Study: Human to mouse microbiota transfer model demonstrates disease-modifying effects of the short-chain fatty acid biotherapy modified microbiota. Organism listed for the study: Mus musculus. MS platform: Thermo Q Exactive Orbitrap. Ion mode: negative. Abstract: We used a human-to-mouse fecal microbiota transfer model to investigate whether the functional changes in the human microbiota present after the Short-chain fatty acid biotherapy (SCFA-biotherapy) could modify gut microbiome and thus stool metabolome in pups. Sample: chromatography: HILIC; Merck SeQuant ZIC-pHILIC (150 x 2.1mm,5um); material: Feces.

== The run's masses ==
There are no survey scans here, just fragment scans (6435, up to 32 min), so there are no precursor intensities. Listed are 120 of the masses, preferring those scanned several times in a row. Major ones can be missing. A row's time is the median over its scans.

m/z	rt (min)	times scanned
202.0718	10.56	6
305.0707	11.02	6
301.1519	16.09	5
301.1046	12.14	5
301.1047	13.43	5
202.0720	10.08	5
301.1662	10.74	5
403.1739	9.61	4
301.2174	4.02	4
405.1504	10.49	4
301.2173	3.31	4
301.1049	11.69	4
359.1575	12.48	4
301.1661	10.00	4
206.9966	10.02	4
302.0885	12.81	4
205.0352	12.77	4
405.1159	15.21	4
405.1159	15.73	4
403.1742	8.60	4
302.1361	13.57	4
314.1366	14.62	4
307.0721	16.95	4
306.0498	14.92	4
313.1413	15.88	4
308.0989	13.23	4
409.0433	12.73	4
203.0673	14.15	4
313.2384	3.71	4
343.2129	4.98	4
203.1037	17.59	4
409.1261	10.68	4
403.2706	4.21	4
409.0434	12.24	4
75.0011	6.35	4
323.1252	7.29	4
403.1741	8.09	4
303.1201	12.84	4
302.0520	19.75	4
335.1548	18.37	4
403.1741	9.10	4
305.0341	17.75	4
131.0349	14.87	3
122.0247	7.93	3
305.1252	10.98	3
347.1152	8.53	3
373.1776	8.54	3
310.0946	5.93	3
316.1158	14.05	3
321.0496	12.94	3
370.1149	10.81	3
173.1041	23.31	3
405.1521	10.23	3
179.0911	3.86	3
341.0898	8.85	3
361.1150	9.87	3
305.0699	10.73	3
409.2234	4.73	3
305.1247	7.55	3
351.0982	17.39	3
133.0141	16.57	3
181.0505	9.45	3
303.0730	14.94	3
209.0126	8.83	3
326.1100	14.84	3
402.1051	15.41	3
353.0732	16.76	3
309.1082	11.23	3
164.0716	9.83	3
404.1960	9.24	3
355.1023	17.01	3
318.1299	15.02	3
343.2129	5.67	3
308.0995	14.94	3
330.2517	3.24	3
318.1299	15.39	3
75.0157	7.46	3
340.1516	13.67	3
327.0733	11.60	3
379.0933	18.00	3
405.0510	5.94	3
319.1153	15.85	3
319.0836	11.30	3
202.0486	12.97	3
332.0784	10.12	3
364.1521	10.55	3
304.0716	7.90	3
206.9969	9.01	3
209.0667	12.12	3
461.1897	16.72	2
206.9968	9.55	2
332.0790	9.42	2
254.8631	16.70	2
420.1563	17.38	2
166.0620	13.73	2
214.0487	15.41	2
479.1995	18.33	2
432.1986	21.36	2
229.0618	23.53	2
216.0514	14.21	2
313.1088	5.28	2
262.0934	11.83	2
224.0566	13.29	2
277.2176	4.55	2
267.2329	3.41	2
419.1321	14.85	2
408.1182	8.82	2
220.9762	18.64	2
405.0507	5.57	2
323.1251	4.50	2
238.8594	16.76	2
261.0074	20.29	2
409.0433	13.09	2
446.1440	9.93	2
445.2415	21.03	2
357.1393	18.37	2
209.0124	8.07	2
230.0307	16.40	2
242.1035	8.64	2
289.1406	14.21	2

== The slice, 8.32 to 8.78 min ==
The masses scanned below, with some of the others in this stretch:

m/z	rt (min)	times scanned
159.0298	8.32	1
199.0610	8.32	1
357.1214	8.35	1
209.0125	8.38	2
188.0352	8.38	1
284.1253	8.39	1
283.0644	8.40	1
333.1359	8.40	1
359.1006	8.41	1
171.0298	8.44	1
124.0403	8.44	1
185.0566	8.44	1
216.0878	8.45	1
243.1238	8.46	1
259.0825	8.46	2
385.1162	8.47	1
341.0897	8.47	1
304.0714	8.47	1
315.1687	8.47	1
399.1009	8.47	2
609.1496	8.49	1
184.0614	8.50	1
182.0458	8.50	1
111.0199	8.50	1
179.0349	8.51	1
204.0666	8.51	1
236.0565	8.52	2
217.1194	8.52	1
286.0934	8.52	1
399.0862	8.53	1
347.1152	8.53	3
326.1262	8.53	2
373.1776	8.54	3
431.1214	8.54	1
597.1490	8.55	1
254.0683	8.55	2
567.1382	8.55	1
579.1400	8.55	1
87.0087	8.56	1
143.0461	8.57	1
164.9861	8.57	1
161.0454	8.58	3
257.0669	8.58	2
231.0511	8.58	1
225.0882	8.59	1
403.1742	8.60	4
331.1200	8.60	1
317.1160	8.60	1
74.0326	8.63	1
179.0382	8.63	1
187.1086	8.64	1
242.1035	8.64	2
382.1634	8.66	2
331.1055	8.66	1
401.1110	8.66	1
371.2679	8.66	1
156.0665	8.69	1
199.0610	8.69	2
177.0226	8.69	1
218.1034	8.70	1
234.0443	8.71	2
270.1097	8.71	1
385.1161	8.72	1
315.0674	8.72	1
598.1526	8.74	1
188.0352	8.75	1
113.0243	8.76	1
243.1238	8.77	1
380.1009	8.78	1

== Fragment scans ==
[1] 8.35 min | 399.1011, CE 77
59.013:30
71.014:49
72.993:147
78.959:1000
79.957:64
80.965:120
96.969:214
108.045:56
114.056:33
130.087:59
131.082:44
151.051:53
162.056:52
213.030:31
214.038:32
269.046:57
Low-mass fragments fit 130.087 C6H12NO2-, 108.045 C6H6NO-, 72.993 C2HO3-. No formula scored well. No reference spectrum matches. The spectrum may be mixed.

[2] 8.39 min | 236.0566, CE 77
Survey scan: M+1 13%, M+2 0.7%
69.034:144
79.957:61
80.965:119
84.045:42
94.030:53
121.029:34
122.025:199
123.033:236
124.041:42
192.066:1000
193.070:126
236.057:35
Assigned ions: 192.066 C10H10NO3-, 122.025 C6H4NO2-, 69.034 C4H5O-. C11H10NO5-; most likely C11H11NO5 as [M-H]-. No structure assigned. (p = 0.91)

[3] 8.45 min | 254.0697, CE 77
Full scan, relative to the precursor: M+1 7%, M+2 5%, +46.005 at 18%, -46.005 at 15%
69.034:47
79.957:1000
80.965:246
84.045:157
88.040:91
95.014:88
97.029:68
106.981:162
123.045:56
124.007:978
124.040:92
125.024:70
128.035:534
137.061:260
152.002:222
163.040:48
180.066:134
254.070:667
Candidate ion formulas, none certain: C8H16NO6S- 0.77. If C8H16NO6S-: assigned product ions: 137.061 C8H9O2-, 128.035 C5H6NO3-, 124.007 C2H6NO3S-. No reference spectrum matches.

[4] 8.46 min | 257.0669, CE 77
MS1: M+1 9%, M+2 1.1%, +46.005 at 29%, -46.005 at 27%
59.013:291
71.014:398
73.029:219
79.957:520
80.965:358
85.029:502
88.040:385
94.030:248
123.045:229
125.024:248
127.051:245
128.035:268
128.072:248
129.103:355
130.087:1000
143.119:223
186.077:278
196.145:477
Mass differences fit C5H8O4 to 125.024. Low-mass fragments fit 128.035 C5H6NO3-, 88.040 C3H6NO2-, 85.029 C4H5O2-, 71.014 C3H3O2-, 59.013 C2H3O2-. No formula scored well. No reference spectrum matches.

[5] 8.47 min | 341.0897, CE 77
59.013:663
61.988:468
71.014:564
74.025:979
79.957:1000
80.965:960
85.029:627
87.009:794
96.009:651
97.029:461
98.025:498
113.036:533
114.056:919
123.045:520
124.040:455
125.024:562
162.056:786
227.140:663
Low-mass fragments fit 114.056 C5H8NO2-, 96.009 C4H2NO2-, 87.009 C3H3O3-, 74.025 C2H4NO2-, 59.013 C2H3O2-. Commonly read as 74.025 (glycinate), though other structures fit. No formula scored well. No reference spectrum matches. The spectrum may be mixed.

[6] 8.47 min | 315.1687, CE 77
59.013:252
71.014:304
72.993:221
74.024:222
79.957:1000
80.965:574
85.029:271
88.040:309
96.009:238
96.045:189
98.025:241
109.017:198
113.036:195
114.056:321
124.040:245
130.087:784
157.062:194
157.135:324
Low-mass fragments fit 157.135 C8H17N2O-, 130.087 C6H12NO2-, 114.056 C5H8NO2-, 88.040 C3H6NO2-, 71.014 C3H3O2-. No formula scored well. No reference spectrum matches. The spectrum may be mixed.

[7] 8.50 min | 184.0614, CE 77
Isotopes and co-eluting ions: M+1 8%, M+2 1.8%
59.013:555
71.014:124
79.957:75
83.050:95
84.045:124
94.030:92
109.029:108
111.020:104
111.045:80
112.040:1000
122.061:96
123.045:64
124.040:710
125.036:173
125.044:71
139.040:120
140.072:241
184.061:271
Composition C8H10NO4-; not identified further. (p = 1.00)

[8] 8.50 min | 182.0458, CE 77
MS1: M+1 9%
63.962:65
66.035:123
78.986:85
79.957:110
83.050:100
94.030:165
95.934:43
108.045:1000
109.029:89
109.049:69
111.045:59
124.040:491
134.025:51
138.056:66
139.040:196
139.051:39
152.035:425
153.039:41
Composition C8H8NO4-; not identified further. (p = 0.99)

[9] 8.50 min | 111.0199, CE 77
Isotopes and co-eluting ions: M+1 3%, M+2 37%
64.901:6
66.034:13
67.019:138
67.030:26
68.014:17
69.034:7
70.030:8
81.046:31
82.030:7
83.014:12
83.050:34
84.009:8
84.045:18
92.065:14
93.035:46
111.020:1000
Mass differences fit HNCO to 68.014, CO2 to 67.030. Assigned ions: 84.009 C3H2NO2-, 68.014 C3H2NO-, 67.030 C3H3N2-. C4H3N2O2-; most likely C4H4N2O2 as [M-H]-. No structure assigned.

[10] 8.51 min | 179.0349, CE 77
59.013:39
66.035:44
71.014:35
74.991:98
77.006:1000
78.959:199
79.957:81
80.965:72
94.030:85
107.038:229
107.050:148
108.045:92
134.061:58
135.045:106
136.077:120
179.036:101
Fragments: 135.045 C8H7O2-, 107.050 C7H7O-. Composition C9H7O4-; not identified further. Some main peaks are unassigned, so the spectrum may be mixed. The spectrum may be mixed.

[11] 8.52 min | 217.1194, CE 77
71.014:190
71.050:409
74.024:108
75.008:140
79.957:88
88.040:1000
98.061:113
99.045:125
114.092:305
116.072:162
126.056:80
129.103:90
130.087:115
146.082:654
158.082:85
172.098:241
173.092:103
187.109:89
Composition C9H17N2O4-; not identified further. (p = 1.00) Likely class: Carboxylic acids and derivatives.

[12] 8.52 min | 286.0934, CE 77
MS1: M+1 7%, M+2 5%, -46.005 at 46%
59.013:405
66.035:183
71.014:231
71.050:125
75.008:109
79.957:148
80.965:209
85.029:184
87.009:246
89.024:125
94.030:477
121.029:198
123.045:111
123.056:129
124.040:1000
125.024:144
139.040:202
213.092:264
Mass differences fit C6H10O5 to 124.040. Peaks explained: 124.040 C6H6NO2-, 94.030 C5H4NO-. Ion formula probably C12H16NO7-. (p = 0.83)

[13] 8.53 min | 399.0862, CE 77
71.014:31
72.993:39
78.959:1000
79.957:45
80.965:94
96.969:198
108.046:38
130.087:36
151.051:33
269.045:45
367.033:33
Candidate ion formulas, none certain: C18H16N4O5P- 0.10. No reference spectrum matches. The spectrum may be mixed.

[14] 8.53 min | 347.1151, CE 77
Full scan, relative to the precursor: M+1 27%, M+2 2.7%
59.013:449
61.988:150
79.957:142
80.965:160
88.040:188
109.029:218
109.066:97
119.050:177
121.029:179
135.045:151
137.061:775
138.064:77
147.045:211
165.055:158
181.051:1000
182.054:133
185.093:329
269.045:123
Reads as metal adduct ion. (p = 0.54)

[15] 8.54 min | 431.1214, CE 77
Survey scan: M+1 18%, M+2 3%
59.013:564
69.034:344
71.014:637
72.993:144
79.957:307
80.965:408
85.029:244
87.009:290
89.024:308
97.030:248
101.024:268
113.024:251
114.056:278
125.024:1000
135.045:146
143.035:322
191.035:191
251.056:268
Low-mass fragments fit 143.035 C6H7O4-, 125.024 C6H5O3-, 71.014 C3H3O2-, 69.034 C4H5O-, 59.013 C2H3O2-. Candidate ion formulas, none certain: C15H27O12S- 0.49. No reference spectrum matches.

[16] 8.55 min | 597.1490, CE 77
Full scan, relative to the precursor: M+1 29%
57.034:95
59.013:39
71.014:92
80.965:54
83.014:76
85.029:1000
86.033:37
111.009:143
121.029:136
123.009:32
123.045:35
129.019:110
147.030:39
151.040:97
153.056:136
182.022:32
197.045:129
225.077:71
Low-mass fragments fit 153.056 C8H9O3-, 129.019 C5H5O4-, 111.009 C5H3O3-, 85.029 C4H5O2-, 57.034 C3H5O-. No formula scored well. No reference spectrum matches.

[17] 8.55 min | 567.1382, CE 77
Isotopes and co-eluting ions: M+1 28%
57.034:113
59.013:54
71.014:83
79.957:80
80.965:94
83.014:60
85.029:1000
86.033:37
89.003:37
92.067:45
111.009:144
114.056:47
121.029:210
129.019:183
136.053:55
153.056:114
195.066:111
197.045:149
Low-mass fragments fit 153.056 C8H9O3-, 129.019 C5H5O4-, 111.009 C5H3O3-, 85.029 C4H5O2-, 57.034 C3H5O-. No formula scored well. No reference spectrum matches.

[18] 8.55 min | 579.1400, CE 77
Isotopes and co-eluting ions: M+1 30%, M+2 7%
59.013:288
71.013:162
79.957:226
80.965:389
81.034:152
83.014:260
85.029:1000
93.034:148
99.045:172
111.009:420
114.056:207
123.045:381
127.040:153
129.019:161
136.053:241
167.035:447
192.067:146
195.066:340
Low-mass fragments fit 123.045 C7H7O2-, 111.009 C5H3O3-, 85.029 C4H5O2-, 83.014 C4H3O2-, 59.013 C2H3O2-. No formula scored well. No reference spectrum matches.

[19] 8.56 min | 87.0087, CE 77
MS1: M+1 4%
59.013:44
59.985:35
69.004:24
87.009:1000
Mass differences fit CO to 59.013. C3H3O3-; most likely C3H4O3 as [M-H]-. No structure assigned. (p = 0.86).
Candidates for C3H4O3 [M-H]-, with the chance of each: 22% Pyruvic acid, CC(=O)C(=O)O | 6% 3-hydroxy-3-methyloxiran-2-one, CC1(O)OC1=O | 72% something else

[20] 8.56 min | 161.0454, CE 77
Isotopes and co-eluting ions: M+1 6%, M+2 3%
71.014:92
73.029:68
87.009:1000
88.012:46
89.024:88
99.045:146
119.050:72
Composition C6H9O5-; not identified further. (p = 1.00)

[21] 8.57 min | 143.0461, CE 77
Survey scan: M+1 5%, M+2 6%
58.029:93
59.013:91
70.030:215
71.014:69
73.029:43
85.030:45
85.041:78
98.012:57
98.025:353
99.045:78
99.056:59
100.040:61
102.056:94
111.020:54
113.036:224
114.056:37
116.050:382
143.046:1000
Mass differences fit CH2O to 113.036, HNCO to 100.040, CO2 to 99.056, CH3NO to 98.025. Assigned ions: 113.036 C4H5N2O2-, 98.025 C4H4NO2-. C5H7N2O3-; most likely C5H8N2O3 as [M-H]-. No structure assigned. (p = 0.98)

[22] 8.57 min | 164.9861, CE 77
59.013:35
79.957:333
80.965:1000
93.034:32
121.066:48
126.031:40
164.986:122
C4H5O5S-; most likely C4H6O5S as [M-H]-. No structure assigned. (p = 0.97).
Candidates for C4H6O5S [M-H]-, with the chance of each: 20% 5-oxooxolane-3-sulfonic acid, O=C1CC(S(=O)(=O)O)CO1 | 10% 5-oxooxolane-2-sulfonic acid, O=C1CCC(S(=O)(=O)O)O1 | 4% 2-oxooxolane-3-sulfonic acid, O=C1OCCC1S(=O)(=O)O | 66% something else

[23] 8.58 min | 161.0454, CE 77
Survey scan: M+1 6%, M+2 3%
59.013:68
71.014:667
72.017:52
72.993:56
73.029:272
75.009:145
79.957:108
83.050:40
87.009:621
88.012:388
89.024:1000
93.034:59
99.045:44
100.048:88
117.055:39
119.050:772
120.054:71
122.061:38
Fragments: 89.024 C3H5O3-, 87.009 C3H3O3-, 73.029 C3H5O2-, 71.014 C3H3O2-. Composition C6H9O5-; not identified further. (p = 0.99)

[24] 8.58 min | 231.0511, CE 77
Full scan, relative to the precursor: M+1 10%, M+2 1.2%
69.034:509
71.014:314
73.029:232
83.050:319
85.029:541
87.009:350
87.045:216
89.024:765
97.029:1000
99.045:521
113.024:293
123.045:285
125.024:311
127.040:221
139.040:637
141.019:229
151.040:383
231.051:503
C9H11O7-; most likely C9H12O7 as [M-H]-. No structure assigned. (p = 0.94)

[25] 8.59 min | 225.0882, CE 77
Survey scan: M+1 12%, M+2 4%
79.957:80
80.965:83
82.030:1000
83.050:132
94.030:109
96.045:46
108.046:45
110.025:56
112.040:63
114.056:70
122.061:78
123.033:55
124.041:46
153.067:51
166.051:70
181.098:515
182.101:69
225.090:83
Composition C10H13N2O4-; not identified further. (p = 1.00) Likely class: Carboxylic acids and derivatives.

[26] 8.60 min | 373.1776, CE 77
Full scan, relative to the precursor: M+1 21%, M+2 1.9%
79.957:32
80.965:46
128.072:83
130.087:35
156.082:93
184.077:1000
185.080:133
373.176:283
Low-mass fragments fit 156.082 C11H10N-, 128.072 C6H10NO2-. Candidate ion formulas, none certain: C20H25N2O5- 0.15. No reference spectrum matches.

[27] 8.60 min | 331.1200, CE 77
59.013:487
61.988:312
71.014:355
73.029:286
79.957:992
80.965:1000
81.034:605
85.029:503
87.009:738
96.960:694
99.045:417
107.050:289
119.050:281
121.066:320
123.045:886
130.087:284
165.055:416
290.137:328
Low-mass fragments fit 123.045 C7H7O2-, 87.009 C3H3O3-, 85.029 C4H5O2-, 81.034 C5H5O-, 59.013 C2H3O2-. No formula scored well. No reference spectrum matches. The spectrum may be mixed.

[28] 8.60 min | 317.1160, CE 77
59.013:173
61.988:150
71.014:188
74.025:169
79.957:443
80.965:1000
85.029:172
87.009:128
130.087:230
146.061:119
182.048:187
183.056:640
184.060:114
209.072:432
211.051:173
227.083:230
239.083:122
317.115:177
Low-mass fragments fit 130.087 C6H12NO2-, 85.029 C4H5O2-, 74.025 C2H4NO2-, 71.014 C3H3O2-, 59.013 C2H3O2-. Commonly read as 74.025 (glycinate), though other structures fit. No formula scored well. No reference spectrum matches. The spectrum may be mixed.

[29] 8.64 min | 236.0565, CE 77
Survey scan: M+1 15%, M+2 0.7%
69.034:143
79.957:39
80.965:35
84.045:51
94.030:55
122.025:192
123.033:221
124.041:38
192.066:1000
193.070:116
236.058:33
C11H10NO5-; most likely C11H11NO5 as [M-H]-. No structure assigned. (p = 0.94)

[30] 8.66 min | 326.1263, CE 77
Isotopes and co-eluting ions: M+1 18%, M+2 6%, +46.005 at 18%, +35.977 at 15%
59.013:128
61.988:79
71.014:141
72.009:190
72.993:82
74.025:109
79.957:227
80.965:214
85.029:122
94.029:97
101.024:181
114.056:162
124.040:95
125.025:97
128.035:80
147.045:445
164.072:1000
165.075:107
Low-mass fragments fit 114.056 C5H8NO2-, 101.024 C4H5O3-, 72.009 C2H2NO2-, 71.014 C3H3O2-, 59.013 C2H3O2-. No formula scored well. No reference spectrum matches.

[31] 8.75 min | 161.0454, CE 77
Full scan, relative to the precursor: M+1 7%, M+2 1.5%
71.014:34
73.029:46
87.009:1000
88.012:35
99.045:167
Assigned ions: 99.045 C5H7O2-, 87.009 C3H3O3-. Composition C6H9O5-; not identified further. (p = 1.00)

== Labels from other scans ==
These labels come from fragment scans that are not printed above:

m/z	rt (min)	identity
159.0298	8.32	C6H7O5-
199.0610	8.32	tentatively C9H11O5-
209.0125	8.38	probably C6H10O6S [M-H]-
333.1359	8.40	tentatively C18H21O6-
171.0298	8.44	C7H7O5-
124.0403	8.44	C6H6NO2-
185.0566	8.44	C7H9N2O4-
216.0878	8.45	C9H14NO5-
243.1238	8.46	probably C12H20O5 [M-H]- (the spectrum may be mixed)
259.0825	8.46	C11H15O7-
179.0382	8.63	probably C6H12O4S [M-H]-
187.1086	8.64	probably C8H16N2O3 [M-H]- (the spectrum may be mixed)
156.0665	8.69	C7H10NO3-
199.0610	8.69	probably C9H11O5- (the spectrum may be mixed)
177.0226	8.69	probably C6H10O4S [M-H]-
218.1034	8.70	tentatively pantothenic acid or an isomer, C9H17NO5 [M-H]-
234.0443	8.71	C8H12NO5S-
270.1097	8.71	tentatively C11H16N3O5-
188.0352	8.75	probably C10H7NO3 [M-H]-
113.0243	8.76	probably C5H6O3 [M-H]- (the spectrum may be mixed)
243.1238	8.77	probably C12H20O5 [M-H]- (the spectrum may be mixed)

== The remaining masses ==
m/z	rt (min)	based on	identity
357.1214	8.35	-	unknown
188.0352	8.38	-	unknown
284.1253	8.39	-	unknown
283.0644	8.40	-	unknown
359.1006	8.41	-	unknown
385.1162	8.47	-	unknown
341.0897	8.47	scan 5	unknown
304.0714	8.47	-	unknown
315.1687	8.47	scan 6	unknown
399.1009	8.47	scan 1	unknown
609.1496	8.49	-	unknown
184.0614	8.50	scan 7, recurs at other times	C8H10NO4- (perhaps background, or a peak's tail)
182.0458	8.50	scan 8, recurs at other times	C8H8NO4- (perhaps background, or a peak's tail)
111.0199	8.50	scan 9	probably C4H4N2O2 [M-H]-
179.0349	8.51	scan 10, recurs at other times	probably C9H7O4- (the spectrum may be mixed) (perhaps background, or a peak's tail)
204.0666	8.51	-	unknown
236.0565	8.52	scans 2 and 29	probably C11H11NO5 [M-H]-
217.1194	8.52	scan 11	C9H17N2O4-
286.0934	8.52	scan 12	tentatively C12H16NO7-
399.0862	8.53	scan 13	unknown
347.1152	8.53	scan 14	probably a metal adduct ion
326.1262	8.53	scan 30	unknown
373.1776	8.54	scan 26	unknown
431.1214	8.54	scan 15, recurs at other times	unknown (perhaps background, or a peak's tail)
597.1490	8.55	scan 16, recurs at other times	unknown (perhaps background, or a peak's tail)
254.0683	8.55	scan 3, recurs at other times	unknown (perhaps background, or a peak's tail)
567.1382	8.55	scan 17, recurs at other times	unknown (perhaps background, or a peak's tail)
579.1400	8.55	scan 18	unknown
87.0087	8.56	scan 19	probably C3H4O3 [M-H]-
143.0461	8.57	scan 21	probably C5H8N2O3 [M-H]-
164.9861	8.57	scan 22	probably C4H6O5S [M-H]-
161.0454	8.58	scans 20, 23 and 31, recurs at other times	C6H9O5- (perhaps background, or a peak's tail)
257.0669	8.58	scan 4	unknown
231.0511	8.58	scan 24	probably C9H12O7 [M-H]-
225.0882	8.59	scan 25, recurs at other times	C10H13N2O4- (perhaps background, or a peak's tail)
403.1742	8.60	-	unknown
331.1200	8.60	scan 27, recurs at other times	unknown (perhaps background, or a peak's tail)
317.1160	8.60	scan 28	unknown
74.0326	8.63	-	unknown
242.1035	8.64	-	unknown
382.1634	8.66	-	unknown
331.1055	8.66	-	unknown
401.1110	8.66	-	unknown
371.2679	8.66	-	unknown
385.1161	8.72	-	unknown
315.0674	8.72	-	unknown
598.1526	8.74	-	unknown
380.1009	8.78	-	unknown